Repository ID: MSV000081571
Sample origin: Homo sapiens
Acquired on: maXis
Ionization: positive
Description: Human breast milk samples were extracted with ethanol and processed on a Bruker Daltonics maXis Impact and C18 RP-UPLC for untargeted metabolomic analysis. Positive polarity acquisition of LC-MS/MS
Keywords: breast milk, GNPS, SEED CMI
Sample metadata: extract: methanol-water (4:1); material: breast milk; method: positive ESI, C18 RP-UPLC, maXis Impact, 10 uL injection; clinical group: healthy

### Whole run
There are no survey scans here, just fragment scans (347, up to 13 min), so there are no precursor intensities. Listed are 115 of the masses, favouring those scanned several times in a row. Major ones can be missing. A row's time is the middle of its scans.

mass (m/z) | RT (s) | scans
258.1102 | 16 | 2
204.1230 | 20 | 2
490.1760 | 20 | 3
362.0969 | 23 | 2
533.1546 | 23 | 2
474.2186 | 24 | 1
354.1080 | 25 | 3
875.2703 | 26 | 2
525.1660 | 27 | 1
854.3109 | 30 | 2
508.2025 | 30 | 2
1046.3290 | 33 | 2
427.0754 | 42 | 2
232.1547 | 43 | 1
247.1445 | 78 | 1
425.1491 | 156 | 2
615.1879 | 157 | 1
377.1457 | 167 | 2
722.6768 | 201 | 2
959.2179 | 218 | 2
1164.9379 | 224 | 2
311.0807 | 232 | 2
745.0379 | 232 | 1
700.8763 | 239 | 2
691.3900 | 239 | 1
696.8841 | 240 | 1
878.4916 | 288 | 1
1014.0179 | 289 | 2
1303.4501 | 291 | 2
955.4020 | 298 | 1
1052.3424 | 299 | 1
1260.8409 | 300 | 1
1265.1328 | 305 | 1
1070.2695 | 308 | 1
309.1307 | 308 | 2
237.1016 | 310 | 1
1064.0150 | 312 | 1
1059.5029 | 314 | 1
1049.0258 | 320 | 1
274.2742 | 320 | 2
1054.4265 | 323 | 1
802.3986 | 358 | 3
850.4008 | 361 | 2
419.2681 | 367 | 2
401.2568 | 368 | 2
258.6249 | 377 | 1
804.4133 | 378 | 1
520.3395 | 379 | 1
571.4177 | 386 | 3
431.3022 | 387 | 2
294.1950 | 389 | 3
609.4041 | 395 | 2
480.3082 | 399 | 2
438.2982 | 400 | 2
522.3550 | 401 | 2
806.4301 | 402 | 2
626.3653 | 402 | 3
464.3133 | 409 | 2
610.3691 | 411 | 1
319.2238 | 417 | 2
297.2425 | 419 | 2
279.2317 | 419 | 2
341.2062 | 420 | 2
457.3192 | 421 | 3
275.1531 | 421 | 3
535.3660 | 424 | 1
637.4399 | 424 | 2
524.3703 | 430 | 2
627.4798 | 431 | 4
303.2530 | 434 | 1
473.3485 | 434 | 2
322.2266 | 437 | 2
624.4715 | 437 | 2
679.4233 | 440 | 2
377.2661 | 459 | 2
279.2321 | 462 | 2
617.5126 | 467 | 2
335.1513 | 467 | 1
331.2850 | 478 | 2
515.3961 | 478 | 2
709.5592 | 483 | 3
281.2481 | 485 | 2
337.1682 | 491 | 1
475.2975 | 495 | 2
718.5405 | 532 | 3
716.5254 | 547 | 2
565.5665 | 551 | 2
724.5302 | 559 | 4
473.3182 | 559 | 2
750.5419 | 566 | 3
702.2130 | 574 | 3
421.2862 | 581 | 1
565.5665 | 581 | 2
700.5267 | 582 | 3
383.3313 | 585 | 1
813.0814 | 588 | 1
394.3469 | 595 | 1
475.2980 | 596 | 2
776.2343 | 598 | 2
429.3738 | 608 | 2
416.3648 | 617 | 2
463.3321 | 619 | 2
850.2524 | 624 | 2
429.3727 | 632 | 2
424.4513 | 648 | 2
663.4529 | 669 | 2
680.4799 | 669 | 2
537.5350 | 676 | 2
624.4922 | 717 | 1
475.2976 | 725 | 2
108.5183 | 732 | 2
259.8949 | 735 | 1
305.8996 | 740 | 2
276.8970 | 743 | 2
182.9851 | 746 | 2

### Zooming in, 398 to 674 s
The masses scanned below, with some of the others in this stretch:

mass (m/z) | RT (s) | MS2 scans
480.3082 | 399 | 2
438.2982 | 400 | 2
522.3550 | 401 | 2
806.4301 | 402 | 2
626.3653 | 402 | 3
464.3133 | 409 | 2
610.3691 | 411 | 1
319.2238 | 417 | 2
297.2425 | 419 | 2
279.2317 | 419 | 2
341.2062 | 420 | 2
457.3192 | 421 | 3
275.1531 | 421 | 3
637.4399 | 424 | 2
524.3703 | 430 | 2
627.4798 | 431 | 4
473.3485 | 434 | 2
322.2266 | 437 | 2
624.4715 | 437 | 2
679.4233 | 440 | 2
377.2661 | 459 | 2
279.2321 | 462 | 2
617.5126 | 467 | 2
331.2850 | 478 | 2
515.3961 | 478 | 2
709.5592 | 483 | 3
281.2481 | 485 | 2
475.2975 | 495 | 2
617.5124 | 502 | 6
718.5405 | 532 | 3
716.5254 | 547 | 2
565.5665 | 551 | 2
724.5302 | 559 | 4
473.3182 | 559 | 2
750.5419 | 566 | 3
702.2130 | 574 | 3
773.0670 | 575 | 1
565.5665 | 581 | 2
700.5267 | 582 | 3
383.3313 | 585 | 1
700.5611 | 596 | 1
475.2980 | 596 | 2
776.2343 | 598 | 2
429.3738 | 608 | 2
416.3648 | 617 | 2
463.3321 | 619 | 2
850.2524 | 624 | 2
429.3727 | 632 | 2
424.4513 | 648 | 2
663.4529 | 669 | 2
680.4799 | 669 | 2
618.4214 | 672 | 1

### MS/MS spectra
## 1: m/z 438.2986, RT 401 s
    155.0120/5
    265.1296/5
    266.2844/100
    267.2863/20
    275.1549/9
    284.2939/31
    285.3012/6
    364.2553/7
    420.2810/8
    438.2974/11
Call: Likely the lipid LPE O-16:1 (C21H44NO6P, [M+H]+). This scan alone may not settle the call. Confidence 0.71.
Annotated peaks: 266.2844 C18H36N+; 438.2974 precursor

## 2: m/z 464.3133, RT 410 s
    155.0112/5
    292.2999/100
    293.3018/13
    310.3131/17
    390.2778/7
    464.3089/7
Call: Likely the lipid LPE O-18:2 (C23H46NO6P, [M+H]+). This scan alone may not settle the call. Confidence 0.71.
Annotated peaks: 155.0112 C3H8O5P+; 292.2999 C20H38N+; 390.2778 C20H41NO4P+

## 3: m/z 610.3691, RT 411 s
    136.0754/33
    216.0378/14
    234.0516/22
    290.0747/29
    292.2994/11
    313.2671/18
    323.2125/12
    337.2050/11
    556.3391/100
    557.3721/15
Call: Losses from the precursor: 3 H2O to 556.3391. Formula: undetermined. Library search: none.

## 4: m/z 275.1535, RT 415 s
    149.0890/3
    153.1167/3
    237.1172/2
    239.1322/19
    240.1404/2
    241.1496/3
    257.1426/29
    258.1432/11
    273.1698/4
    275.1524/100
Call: Losses from the precursor: H2O to 257.1426, 2 H2O to 239.1322. Formula: undetermined. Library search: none.

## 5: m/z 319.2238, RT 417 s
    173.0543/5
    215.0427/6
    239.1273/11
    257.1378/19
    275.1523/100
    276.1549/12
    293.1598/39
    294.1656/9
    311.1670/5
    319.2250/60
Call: The ion is C18H32NaO3+. Another ion of the same compound would help confirm this. Some main peaks are unassigned, so the spectrum may be mixed.

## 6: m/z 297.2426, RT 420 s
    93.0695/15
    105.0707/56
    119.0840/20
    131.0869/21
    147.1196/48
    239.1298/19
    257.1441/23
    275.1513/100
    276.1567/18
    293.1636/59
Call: Ion formula probably C18H33O3+. Some main peaks are unassigned, so the spectrum may be mixed.

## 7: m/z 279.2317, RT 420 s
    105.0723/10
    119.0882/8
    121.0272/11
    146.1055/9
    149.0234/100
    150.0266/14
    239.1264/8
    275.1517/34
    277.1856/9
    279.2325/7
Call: Ion formula probably C18H31O2+. Some main peaks are unassigned, so the spectrum may be mixed.

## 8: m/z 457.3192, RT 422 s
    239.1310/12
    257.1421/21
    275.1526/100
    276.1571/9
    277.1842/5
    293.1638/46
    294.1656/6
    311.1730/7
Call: Candidate ion formulas, none certain: C24H46N2O4P+, score 0.37. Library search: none.

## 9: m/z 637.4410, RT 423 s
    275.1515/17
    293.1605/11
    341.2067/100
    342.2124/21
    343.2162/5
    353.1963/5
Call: Candidate ion formulas, none certain: C35H61N2O8+, score 0.26. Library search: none.

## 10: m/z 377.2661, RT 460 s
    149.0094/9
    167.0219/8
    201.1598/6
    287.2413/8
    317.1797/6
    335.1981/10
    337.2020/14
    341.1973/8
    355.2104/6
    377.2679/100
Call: Ion formula probably C21H38NaO4+. Another ion of the same compound would help confirm this.

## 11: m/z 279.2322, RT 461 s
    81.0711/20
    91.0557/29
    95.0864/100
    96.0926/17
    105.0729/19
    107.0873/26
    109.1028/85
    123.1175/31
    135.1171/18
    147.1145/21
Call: The ion is C18H31O2+. This scan alone may not settle the call.

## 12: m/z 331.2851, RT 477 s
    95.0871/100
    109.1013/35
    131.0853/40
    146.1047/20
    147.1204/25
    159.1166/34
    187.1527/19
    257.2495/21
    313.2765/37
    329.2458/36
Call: The ion is C19H39O4+. This scan alone may not settle the call. Some main peaks are unassigned, so the spectrum may be mixed.

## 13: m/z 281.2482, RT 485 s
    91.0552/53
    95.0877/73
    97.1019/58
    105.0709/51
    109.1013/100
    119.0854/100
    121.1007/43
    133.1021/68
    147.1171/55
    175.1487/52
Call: The ion is C18H33O2+. This scan alone may not settle the call. Confidence 0.98.
Annotated peaks: 91.0552 C7H7+; 97.1019 C7H13+; 105.0709 C8H9+; 109.1013 C8H13+; 119.0854 C9H11+; 121.1007 C9H13+; 133.1021 C10H13+; 147.1171 C11H15+

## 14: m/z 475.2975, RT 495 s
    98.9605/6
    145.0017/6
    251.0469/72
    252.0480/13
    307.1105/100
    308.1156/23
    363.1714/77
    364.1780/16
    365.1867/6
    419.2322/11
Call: C28H44O4P+; most likely C28H43O4P as [M+H]+. No structure assigned. Confidence 0.88. Likely class: Organic phosphoric acids and derivatives.
Annotated peaks: 251.0469 C12H12O4P+; 307.1105 C16H20O4P+; 363.1714 C20H28O4P+

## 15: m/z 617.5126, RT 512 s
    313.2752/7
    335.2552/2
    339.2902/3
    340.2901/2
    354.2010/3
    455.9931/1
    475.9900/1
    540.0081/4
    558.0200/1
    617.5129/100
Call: The ion is C37H70NaO5+. This scan alone may not settle the call.

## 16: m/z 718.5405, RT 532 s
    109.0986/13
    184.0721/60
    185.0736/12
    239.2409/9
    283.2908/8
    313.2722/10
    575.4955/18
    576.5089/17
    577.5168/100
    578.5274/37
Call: The ion is C39H77NO8P+.

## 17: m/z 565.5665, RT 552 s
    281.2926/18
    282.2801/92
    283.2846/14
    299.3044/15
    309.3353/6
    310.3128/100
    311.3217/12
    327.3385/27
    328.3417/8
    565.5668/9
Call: The ion is C36H73N2O2+. This scan alone may not settle the call.

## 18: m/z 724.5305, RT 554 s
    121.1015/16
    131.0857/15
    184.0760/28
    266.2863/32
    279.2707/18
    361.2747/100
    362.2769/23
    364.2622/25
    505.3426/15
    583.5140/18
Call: Ion formula probably C41H75NO7P+. Confidence 0.89. Likely class: Glycerophospholipids. This scan alone may not settle the call.
Annotated peaks: 121.1015 C9H13+; 131.0857 C10H11+; 184.0760 C12H10NO+; 361.2747 C23H37O3+; 364.2622 C18H39NO4P+

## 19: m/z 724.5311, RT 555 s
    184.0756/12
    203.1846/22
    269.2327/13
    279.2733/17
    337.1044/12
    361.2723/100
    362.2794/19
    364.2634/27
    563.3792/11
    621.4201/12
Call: The ion is C41H75NO7P+. This scan alone may not settle the call.

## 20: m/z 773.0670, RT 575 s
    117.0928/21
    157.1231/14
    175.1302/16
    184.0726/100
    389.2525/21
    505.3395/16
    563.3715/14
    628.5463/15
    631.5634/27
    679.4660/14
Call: Fragments with one fitting formula: 157.1231 C9H17O2+. Formula: undetermined. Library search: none.

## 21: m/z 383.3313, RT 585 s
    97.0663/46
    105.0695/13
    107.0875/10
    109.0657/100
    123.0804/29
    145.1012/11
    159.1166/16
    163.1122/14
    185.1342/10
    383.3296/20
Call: Ion formula probably C27H43O+. This scan alone may not settle the call. Confidence 0.78.
Ranked candidates for C27H42O [M+H]+: CC(C)CCCC(C)C1CCC2C3=CCC4=CC(=O)CCC4(C)C3CCC21C (6%); CCC(C)C=CC(C)C1CCC2C3CCC4=CC(=O)CCC4(C)C3CCC12C (4%); CC(=CCCC(C)C)C1CCC2C3CCC4=CC(=O)CCC4(C)C3CCC12C (4%); CC(C)CCCC(C)C1=CCC2C3CCC4=CC(=O)CCC4(C)C3CCC12C (3%); other (83%)
Annotated peaks: 105.0695 C8H9+; 109.0657 C7H9O+; 123.0804 C8H11O+; 145.1012 C11H13+; 159.1166 C12H15+; 163.1122 C11H15O+; 383.3296 precursor

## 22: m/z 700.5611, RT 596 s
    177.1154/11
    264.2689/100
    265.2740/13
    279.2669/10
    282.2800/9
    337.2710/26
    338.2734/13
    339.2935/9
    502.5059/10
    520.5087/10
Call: Formula: undetermined. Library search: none.

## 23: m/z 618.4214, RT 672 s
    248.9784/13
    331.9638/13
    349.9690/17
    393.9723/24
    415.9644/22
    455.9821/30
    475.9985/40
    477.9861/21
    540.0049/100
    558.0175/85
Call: Ion formula probably C32H60NO10+. This spectrum alone may not be enough to confirm it. Some main peaks are unassigned, so the spectrum may be mixed.

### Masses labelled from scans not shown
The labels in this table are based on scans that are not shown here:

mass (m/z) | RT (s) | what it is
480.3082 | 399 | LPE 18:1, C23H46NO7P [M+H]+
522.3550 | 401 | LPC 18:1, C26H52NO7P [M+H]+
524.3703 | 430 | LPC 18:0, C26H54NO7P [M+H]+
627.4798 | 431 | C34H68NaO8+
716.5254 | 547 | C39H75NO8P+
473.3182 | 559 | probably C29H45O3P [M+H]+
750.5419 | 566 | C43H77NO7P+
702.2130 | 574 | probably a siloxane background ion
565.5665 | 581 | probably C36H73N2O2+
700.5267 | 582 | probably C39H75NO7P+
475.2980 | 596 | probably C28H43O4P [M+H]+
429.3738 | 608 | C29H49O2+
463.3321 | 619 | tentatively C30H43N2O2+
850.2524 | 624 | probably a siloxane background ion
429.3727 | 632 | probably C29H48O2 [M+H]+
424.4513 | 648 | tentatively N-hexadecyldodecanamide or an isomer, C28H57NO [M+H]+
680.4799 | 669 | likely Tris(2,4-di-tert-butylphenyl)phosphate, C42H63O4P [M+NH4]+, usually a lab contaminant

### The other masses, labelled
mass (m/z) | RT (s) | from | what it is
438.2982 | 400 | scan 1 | likely LPE O-16:1, C21H44NO6P [M+H]+
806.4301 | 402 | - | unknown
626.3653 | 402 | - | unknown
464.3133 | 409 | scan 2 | likely LPE O-18:2, C23H46NO6P [M+H]+
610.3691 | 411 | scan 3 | unknown
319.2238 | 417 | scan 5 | probably C18H32NaO3+ (the spectrum may be mixed)
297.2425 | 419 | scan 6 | tentatively C18H33O3+ (the spectrum may be mixed)
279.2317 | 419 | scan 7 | tentatively C18H31O2+ (the spectrum may be mixed)
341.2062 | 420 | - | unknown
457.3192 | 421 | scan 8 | unknown
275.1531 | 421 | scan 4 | unknown
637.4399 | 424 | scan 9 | unknown
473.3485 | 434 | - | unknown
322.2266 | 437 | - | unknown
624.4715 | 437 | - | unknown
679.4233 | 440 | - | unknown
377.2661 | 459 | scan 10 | tentatively C21H38NaO4+
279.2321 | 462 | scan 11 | probably C18H31O2+
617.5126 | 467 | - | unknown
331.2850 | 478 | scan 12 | probably C19H39O4+ (the spectrum may be mixed)
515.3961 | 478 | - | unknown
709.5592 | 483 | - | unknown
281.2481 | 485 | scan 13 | probably C18H33O2+
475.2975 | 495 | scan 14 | probably C28H43O4P [M+H]+
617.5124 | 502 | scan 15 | probably C37H70NaO5+
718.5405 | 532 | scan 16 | probably C39H77NO8P+
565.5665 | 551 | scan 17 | probably C36H73N2O2+
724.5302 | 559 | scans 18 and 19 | tentatively C41H75NO7P+
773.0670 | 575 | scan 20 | unknown
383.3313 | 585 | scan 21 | tentatively C27H43O+
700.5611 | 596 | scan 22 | unknown
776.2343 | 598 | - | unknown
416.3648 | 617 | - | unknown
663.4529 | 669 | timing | probably [M+H]+ of the molecule that gives 680.4799 (likely Tris(2,4-di-tert-butylphenyl)phosphate), usually a lab contaminant
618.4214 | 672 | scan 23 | tentatively C32H60NO10+ (the spectrum may be mixed)

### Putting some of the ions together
- At 669 s, 2 masses probably come from one molecule, likely Tris(2,4-di-tert-butylphenyl)phosphate (C42H63O4P), usually a lab contaminant: 680.4799 [M+NH4]+ and 663.4529 [M+H]+.